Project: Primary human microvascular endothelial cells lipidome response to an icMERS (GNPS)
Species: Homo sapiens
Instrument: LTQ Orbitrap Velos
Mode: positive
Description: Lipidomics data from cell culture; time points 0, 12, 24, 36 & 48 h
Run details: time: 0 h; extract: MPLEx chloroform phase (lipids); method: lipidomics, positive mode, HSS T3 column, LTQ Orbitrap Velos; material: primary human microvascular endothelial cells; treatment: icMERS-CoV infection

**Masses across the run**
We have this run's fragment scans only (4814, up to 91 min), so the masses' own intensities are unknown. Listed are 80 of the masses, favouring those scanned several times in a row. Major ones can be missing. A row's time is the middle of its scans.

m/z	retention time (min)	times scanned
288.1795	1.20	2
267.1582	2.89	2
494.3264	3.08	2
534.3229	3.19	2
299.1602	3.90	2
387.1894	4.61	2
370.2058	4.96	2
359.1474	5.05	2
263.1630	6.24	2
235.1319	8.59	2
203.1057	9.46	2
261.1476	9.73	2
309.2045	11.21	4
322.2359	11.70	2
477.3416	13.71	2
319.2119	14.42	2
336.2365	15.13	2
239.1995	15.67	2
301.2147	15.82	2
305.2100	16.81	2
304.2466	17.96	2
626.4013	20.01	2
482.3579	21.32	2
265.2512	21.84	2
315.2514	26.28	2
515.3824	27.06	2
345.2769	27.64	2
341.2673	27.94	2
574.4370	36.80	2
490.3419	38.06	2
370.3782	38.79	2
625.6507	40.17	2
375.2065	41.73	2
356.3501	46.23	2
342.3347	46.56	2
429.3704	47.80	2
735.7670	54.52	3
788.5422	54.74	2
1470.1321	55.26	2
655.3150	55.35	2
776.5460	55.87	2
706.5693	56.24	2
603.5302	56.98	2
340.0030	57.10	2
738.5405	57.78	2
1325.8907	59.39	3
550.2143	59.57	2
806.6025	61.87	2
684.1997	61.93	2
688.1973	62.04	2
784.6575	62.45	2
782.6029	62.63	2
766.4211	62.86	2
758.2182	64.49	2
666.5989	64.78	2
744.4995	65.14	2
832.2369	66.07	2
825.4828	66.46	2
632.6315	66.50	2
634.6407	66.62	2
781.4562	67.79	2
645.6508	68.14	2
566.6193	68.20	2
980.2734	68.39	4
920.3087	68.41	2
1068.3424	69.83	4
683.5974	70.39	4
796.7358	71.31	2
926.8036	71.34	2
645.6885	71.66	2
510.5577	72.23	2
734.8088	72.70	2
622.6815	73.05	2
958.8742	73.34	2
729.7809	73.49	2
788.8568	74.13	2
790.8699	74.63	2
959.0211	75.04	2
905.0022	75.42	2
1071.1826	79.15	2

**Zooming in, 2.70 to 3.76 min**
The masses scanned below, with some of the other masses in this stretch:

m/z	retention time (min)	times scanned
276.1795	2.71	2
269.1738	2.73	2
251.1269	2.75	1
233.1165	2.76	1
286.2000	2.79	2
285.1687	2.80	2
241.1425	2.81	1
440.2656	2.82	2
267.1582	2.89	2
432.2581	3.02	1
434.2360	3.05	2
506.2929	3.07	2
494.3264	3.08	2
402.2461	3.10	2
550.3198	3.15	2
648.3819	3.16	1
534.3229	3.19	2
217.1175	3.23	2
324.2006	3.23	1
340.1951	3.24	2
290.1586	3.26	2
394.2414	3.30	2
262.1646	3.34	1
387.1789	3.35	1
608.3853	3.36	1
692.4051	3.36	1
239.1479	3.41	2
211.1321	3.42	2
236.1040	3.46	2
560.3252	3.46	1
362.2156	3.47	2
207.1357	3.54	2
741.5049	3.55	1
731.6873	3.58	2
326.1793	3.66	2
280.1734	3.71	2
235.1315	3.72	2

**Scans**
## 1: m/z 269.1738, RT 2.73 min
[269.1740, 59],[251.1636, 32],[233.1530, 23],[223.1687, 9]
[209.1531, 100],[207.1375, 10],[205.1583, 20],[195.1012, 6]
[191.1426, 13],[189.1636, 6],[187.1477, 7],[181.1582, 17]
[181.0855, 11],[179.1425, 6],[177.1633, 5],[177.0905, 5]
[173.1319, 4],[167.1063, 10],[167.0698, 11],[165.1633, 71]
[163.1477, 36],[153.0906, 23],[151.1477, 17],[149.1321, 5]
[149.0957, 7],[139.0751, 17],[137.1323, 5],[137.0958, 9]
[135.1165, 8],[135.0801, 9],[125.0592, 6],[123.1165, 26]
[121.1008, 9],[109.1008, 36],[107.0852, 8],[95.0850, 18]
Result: The ion is C15H25O4+. (p = 0.99).
Peaks:
m/z 269.1740 C15H25O4+ (precursor)
m/z 251.1636 C15H23O3+ (H2O lost)
m/z 233.1530 C15H21O2+ (2 H2O lost)
m/z 223.1687 C14H23O2+ (CH2O2 lost)
m/z 209.1531 C13H21O2+ (C2H4O2 lost)
m/z 207.1375 C13H19O2+ (C2H6O2 lost)
m/z 205.1583 C14H21O+ (CH2O2 + H2O lost)
m/z 195.1012 C11H15O3+ (C4H10O lost)
m/z 191.1426 C13H19O+ (C2H6O3 lost)
m/z 189.1636 C14H21+ (CH4O4 lost)
m/z 187.1477 C14H19+
m/z 181.1582 C12H21O+ (C3H4O3 lost)
m/z 181.0855 C10H13O3+ (C5H12O lost)
m/z 179.1425 C12H19O+ (C3H6O3 lost)
m/z 177.1633 C13H21+ (C2H4O4 lost)
m/z 173.1319 C13H17+
m/z 167.1063 C10H15O2+
m/z 167.0698 C9H11O3+
m/z 165.1633 C12H21+
m/z 163.1477 C12H19+
m/z 153.0906 C9H13O2+
m/z 151.1477 C11H19+
m/z 149.1321 C11H17+
m/z 149.0957 C10H13O+
m/z 139.0751 C8H11O2+
m/z 137.1323 C10H17+
m/z 137.0958 C9H13O+
m/z 135.1165 C10H15+
m/z 135.0801 C9H11O+
m/z 125.0592 C7H9O2+
m/z 123.1165 C9H15+
m/z 121.1008 C9H13+
m/z 109.1008 C8H13+
m/z 107.0852 C8H11+
m/z 95.0850 C7H11+

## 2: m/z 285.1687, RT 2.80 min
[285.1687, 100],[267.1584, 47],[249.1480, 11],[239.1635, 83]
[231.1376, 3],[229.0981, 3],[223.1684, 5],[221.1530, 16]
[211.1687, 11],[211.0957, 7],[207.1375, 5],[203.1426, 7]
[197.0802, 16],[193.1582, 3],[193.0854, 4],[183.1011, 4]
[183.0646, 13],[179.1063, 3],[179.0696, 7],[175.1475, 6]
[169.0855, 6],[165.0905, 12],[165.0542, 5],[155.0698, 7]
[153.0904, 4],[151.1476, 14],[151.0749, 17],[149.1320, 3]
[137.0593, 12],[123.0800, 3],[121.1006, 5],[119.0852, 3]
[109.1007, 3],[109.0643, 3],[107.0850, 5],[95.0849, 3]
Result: Likely formula C15H24O5 ([M+H]+, ion C15H25O5+). (p = 0.95).
Peaks:
m/z 285.1687 C15H25O5+ (precursor)
m/z 267.1584 C15H23O4+ (H2O lost)
m/z 249.1480 C15H21O3+ (2 H2O lost)
m/z 239.1635 C14H23O3+ (CH2O2 lost)
m/z 223.1684 C14H23O2+ (CH2O3 lost)
m/z 221.1530 C14H21O2+ (CH2O2 + H2O lost)
m/z 211.1687 C13H23O2+ (C2H2O3 lost)
m/z 211.0957 C11H15O4+ (C4H10O lost)
m/z 207.1375 C13H19O2+ (C2H6O3 lost)
m/z 203.1426 C14H19O+
m/z 197.0802 C10H13O4+ (C5H12O lost)
m/z 183.1011 C10H15O3+
m/z 183.0646 C9H11O4+
m/z 175.1475 C13H19+
m/z 169.0855 C9H13O3+
m/z 165.0905 C10H13O2+
m/z 155.0698 C8H11O3+
m/z 153.0904 C9H13O2+
m/z 151.1476 C11H19+
m/z 151.0749 C9H11O2+
m/z 137.0593 C8H9O2+
m/z 121.1006 C9H13+
m/z 107.0850 C8H11+
m/z 95.0849 C7H11+

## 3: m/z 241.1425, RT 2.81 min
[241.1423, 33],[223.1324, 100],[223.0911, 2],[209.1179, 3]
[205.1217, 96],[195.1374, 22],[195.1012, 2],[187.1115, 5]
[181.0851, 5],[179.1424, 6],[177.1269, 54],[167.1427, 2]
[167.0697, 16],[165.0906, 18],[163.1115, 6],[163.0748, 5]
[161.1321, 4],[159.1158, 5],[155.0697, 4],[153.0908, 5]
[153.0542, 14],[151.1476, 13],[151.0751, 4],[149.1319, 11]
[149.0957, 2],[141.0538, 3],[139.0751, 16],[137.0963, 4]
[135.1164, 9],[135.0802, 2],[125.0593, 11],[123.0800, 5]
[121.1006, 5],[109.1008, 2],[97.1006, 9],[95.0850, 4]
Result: Likely formula C13H20O4 ([M+H]+, ion C13H21O4+). (p = 0.94).
Peaks:
m/z 241.1423 C13H21O4+ (precursor)
m/z 223.1324 C13H19O3+ (H2O lost)
m/z 205.1217 C13H17O2+ (2 H2O lost)
m/z 195.1374 C12H19O2+ (CH2O2 lost)
m/z 187.1115 C13H15O+ (3 H2O lost)
m/z 181.0851 C10H13O3+ (C3H8O lost)
m/z 179.1424 C12H19O+ (CH2O3 lost)
m/z 177.1269 C12H17O+ (CH2O2 + H2O lost)
m/z 167.0697 C9H11O3+ (C4H10O lost)
m/z 165.0906 C10H13O2+ (C3H8O2 lost)
m/z 163.1115 C11H15O+ (C2H6O3 lost)
m/z 163.0748 C10H11O2+
m/z 159.1158 C12H15+
m/z 153.0908 C9H13O2+ (C4H8O2 lost)
m/z 153.0542 C8H9O3+ (C5H12O lost)
m/z 151.1476 C11H19+ (C2H2O4 lost)
m/z 151.0751 C9H11O2+ (C4H10O2 lost)
m/z 149.1319 C11H17+ (C2H4O4 lost)
m/z 139.0751 C8H11O2+
m/z 135.1164 C10H15+
m/z 125.0593 C7H9O2+
m/z 123.0800 C8H11O+
m/z 121.1006 C9H13+
m/z 97.1006 C7H13+
m/z 95.0850 C7H11+

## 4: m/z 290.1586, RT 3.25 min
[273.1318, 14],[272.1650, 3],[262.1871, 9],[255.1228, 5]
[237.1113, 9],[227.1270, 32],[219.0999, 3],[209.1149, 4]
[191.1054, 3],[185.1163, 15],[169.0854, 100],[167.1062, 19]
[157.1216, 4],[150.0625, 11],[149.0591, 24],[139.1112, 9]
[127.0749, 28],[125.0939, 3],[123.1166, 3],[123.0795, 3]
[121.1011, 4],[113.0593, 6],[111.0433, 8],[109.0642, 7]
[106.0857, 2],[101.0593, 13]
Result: The ion is C13H24NO6+. (p = 0.99).
Peaks:
m/z 273.1318 C13H21O6+ (NH3 lost)
m/z 255.1228 C13H19O5+ (H2O + NH3 lost)
m/z 237.1113 C13H17O4+ (2 H2O + NH3 lost)
m/z 227.1270 C12H19O4+ (CH5NO2 lost)
m/z 185.1163 C10H17O3+
m/z 169.0854 C9H13O3+
m/z 167.1062 C10H15O2+
m/z 149.0591 C9H9O2+
m/z 139.1112 C9H15O+
m/z 127.0749 C7H11O2+
m/z 121.1011 C9H13+
m/z 113.0593 C6H9O2+
m/z 111.0433 C6H7O2+
m/z 109.0642 C7H9O+
m/z 101.0593 C5H9O2+

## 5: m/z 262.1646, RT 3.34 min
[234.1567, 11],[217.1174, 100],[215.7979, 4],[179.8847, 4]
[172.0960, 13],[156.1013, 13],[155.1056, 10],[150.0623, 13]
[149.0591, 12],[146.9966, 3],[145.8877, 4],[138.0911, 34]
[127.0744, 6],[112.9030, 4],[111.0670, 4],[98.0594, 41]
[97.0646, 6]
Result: Fragments with one fitting formula: 156.1013 C8H14NO2+, 97.0646 C6H9O+.

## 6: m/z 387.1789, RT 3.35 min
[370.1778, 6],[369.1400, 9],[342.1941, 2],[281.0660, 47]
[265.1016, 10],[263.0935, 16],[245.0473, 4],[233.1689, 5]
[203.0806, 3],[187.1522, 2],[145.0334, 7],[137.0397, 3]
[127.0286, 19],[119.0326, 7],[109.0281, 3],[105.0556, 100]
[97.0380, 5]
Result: Best ion formula, uncertain: C22H27O6+. This scan alone may not settle the call.

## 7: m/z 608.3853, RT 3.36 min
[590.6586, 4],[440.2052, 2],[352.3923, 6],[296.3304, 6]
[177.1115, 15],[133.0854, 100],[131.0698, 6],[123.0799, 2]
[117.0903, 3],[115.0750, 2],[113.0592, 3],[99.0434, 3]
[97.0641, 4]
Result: Tentatively HO-PEG13-OH, OCCOCCOCCOCCOCCOCCOCCOCCOCCOCCOCCOCCOCCO (C26H54O14, [M+NH4]+). (p = 0.59).
Chance of each structure for C26H54O14 [M+NH4]+:
HO-PEG13-OH, OCCOCCOCCOCCOCCOCCOCCOCCOCCOCCOCCOCCOCCO (59%)
other (41%)
Peaks:
m/z 296.3304 C20H42N+
m/z 177.1115 C8H17O4+
m/z 133.0854 C6H13O3+
m/z 131.0698 C6H11O3+

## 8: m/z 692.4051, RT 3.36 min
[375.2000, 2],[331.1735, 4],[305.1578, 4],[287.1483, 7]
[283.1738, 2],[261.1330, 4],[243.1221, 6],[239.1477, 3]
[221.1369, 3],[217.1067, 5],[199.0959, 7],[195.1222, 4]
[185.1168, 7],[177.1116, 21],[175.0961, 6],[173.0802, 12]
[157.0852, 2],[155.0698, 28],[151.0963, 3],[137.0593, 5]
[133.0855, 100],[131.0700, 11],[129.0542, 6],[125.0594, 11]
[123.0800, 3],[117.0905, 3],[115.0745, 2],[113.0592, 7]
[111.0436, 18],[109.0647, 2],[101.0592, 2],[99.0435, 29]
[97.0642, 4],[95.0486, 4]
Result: Best ion formula, uncertain: C30H62NO16+. (p = 0.52).
Peaks:
m/z 287.1483 C14H23O6+
m/z 243.1221 C12H19O5+
m/z 217.1067 C10H17O5+
m/z 199.0959 C10H15O4+
m/z 195.1222 C8H19O5+
m/z 185.1168 C10H17O3+
m/z 177.1116 C8H17O4+
m/z 175.0961 C8H15O4+
m/z 173.0802 C8H13O4+
m/z 155.0698 C8H11O3+
m/z 137.0593 C8H9O2+
m/z 133.0855 C6H13O3+
m/z 131.0700 C6H11O3+
m/z 129.0542 C6H9O3+
m/z 125.0594 C7H9O2+
m/z 113.0592 C6H9O2+
m/z 111.0436 C6H7O2+
m/z 99.0435 C5H7O2+
m/z 97.0642 C6H9O+

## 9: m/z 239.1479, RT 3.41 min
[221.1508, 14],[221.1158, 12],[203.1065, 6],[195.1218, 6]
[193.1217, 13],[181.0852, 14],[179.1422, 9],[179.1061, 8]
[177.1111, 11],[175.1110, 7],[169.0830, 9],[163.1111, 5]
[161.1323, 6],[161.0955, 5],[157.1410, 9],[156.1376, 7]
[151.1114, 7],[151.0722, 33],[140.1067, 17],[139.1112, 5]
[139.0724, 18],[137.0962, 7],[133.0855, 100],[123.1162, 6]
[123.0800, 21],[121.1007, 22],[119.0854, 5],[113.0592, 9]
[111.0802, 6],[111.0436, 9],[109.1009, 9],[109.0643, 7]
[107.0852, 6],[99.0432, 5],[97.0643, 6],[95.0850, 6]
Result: [M+H]+ of C10H22O6; a weak lead is pentaethylene glycol, OCCOCCOCCOCCOCCO or something close to it. (p = 0.58).
Chance of each structure for C10H22O6 [M+H]+:
pentaethylene glycol, OCCOCCOCCOCCOCCO (43%)
other (57%)
Peaks:
m/z 195.1218 C8H19O5+ (C2H4O lost)
m/z 177.1111 C8H17O4+ (C2H6O2 lost)
m/z 139.1112 C9H15O+
m/z 137.0962 C9H13O+
m/z 133.0855 C6H13O3+
m/z 123.1162 C9H15+
m/z 123.0800 C8H11O+
m/z 121.1007 C9H13+
m/z 119.0854 C9H11+
m/z 113.0592 C6H9O2+
m/z 111.0802 C7H11O+
m/z 111.0436 C6H7O2+
m/z 109.1009 C8H13+
m/z 109.0643 C7H9O+
m/z 107.0852 C8H11+
m/z 99.0432 C5H7O2+
m/z 97.0643 C6H9O+
m/z 95.0850 C7H11+

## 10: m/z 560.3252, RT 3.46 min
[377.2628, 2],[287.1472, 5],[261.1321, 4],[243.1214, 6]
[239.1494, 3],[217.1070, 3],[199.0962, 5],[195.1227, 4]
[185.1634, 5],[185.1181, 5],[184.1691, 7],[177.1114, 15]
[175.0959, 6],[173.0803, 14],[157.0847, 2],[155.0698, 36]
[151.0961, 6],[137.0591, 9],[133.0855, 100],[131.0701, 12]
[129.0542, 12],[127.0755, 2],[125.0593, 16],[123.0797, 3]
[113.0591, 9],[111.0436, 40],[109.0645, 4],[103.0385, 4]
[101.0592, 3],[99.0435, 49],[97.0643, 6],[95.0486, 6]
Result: Likely formula C24H46O13 ([M+NH4]+, ion C24H50NO13+). (p = 0.80).
Peaks:
m/z 287.1472 C14H23O6+
m/z 261.1321 C12H21O6+
m/z 243.1214 C12H19O5+
m/z 199.0962 C10H15O4+
m/z 184.1691 C11H22NO+
m/z 177.1114 C8H17O4+
m/z 175.0959 C8H15O4+
m/z 173.0803 C8H13O4+
m/z 155.0698 C8H11O3+
m/z 151.0961 C6H15O4+
m/z 137.0591 C8H9O2+
m/z 133.0855 C6H13O3+
m/z 131.0701 C6H11O3+
m/z 129.0542 C6H9O3+
m/z 125.0593 C7H9O2+
m/z 113.0591 C6H9O2+
m/z 111.0436 C6H7O2+
m/z 99.0435 C5H7O2+
m/z 97.0643 C6H9O+
m/z 95.0486 C6H7O+

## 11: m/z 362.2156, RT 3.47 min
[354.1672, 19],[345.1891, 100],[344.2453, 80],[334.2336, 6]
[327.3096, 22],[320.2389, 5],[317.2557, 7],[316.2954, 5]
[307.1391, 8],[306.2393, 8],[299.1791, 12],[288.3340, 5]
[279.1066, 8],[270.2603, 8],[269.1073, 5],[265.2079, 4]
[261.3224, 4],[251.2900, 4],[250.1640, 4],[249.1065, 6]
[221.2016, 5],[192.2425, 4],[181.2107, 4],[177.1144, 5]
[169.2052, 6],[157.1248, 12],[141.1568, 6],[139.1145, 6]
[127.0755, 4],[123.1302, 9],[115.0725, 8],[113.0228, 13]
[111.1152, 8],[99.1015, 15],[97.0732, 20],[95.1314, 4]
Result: Losses from the precursor: NH3 to 345.1891. Fragments with one fitting formula: 113.0228 C5H5O3+.

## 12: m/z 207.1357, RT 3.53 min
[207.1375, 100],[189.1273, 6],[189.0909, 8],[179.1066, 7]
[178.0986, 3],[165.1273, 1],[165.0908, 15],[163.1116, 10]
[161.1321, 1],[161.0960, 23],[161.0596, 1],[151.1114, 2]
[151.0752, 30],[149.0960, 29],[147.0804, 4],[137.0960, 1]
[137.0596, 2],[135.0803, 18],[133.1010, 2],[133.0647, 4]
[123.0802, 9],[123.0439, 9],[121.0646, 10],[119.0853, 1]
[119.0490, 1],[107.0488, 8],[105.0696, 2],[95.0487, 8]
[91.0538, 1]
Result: Likely formula C13H18O2 ([M+H]+, ion C13H19O2+). (p = 0.79).
Peaks:
m/z 207.1375 C13H19O2+ (precursor)
m/z 189.1273 C13H17O+ (H2O lost)
m/z 179.1066 C11H15O2+ (C2H4 lost)
m/z 178.0986 C11H14O2+•
m/z 165.1273 C11H17O+ (C2H2O lost)
m/z 165.0908 C10H13O2+ (C3H6 lost)
m/z 163.1116 C11H15O+ (C2H4O lost)
m/z 161.0960 C11H13O+ (C2H6O lost)
m/z 151.1114 C10H15O+ (C3H4O lost)
m/z 151.0752 C9H11O2+ (C4H8 lost)
m/z 149.0960 C10H13O+ (C3H6O lost)
m/z 147.0804 C10H11O+ (C3H8O lost)
m/z 137.0596 C8H9O2+ (C5H10 lost)
m/z 135.0803 C9H11O+ (C4H8O lost)
m/z 133.1010 C10H13+ (C3H6O2 lost)
m/z 133.0647 C9H9O+ (C4H10O lost)
m/z 123.0802 C8H11O+ (C5H8O lost)
m/z 123.0439 C7H7O2+ (C6H12 lost)
m/z 121.0646 C8H9O+ (C5H10O lost)
m/z 107.0488 C7H7O+
m/z 105.0696 C8H9+
m/z 95.0487 C6H7O+

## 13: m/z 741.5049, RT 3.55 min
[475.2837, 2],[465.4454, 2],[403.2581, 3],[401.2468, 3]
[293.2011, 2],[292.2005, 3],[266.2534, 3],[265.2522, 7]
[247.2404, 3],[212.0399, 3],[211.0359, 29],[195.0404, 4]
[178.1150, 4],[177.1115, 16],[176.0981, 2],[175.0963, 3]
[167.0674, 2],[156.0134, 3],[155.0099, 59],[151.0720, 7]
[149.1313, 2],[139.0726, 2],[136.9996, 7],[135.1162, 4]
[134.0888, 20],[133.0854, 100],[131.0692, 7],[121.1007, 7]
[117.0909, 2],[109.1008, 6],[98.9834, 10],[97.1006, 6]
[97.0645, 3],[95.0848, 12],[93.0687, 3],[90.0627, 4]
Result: Fragments with one fitting formula: 133.0854 C6H13O3+, 121.1007 C9H13+, 109.1008 C8H13+, 97.1006 C7H13+, 95.0848 C7H11+. Commonly read as 133.0854 (polyethylene glycol unit), though other structures fit.

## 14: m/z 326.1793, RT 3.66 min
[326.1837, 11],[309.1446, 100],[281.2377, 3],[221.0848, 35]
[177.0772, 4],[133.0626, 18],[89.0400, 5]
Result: The ion is C13H28NO8+. This scan alone may not settle the call.

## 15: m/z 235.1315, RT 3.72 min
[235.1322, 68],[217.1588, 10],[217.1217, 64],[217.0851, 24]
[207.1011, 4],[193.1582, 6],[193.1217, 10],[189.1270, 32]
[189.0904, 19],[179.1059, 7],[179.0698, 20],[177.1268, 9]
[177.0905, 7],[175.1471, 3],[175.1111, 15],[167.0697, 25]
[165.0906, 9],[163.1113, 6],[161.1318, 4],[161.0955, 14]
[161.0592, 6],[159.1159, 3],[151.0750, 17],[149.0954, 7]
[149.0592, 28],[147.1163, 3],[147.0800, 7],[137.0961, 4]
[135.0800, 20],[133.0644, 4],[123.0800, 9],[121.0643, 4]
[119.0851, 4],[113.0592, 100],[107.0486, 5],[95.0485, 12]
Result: The ion is C14H19O3+. (p = 1.00).
Peaks:
m/z 235.1322 C14H19O3+ (precursor)
m/z 217.1217 C14H17O2+ (H2O lost)
m/z 207.1011 C12H15O3+ (C2H4 lost)
m/z 193.1217 C12H17O2+ (C2H2O lost)
m/z 189.1270 C13H17O+ (CH2O2 lost)
m/z 189.0904 C12H13O2+ (C2H6O lost)
m/z 179.1059 C11H15O2+ (C3H4O lost)
m/z 179.0698 C10H11O3+ (C4H8 lost)
m/z 177.1268 C12H17O+ (C2H2O2 lost)
m/z 177.0905 C11H13O2+ (C3H6O lost)
m/z 175.1111 C12H15O+ (C2H4O2 lost)
m/z 167.0697 C9H11O3+ (C5H8 lost)
m/z 165.0906 C10H13O2+ (C4H6O lost)
m/z 163.1113 C11H15O+ (C3H4O2 lost)
m/z 161.0955 C11H13O+ (C3H6O2 lost)
m/z 161.0592 C10H9O2+ (C4H10O lost)
m/z 151.0750 C9H11O2+ (C5H8O lost)
m/z 149.0954 C10H13O+ (C4H6O2 lost)
m/z 149.0592 C9H9O2+ (C5H10O lost)
m/z 147.0800 C10H11O+ (C4H8O2 lost)
m/z 137.0961 C9H13O+ (C5H6O2 lost)
m/z 135.0800 C9H11O+
m/z 123.0800 C8H11O+
m/z 121.0643 C8H9O+
m/z 119.0851 C9H11+
m/z 113.0592 C6H9O2+
m/z 107.0486 C7H7O+
m/z 95.0485 C6H7O+

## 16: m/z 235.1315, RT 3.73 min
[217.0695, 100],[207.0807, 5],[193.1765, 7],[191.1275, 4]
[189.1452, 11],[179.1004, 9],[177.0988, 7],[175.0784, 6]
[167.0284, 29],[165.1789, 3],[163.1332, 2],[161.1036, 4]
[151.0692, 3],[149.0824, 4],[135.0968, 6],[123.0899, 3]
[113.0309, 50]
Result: The ion is C14H19O3+. This scan alone may not settle the call. Much of the strong signal is not assigned to this ion.

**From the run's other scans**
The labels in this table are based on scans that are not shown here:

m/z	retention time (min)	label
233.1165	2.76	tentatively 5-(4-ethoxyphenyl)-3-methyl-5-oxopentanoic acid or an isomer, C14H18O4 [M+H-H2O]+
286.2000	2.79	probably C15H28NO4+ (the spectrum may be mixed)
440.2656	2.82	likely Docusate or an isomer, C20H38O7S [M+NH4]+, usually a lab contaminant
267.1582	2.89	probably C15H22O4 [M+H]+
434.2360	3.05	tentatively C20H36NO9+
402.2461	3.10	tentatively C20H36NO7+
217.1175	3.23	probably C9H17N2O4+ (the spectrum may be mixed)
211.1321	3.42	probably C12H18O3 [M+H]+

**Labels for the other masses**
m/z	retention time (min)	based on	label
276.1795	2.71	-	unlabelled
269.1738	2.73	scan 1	C15H25O4+
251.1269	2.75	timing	probably [M+H]+ of the molecule that gives 233.1165 (C14H18O4)
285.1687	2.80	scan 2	probably C15H24O5 [M+H]+
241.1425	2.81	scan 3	probably C13H20O4 [M+H]+
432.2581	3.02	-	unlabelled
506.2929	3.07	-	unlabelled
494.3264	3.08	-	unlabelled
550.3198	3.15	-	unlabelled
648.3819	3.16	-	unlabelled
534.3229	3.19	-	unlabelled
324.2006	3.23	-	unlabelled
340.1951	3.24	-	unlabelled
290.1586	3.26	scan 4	C13H24NO6+
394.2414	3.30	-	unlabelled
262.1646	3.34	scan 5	unlabelled
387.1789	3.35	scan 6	tentatively C22H27O6+
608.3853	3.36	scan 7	tentatively HO-PEG13-OH, C26H54O14 [M+NH4]+, usually a lab contaminant
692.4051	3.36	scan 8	tentatively C30H62NO16+
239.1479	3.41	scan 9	tentatively pentaethylene glycol or an isomer, C10H22O6 [M+H]+, usually a lab contaminant
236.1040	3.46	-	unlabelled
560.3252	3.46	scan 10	probably C24H46O13 [M+NH4]+
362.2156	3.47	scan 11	unlabelled
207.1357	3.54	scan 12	probably C13H18O2 [M+H]+
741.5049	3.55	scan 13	unlabelled
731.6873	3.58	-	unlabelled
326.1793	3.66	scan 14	probably C13H28NO8+
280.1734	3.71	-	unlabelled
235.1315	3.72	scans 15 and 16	C14H19O3+

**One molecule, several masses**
- At 2.76 min, 2 masses probably come from one molecule, tentatively 5-(4-ethoxyphenyl)-3-methyl-5-oxopentanoic acid or an isomer (C14H18O4): 233.1165 [M+H-H2O]+ and 251.1269 [M+H]+.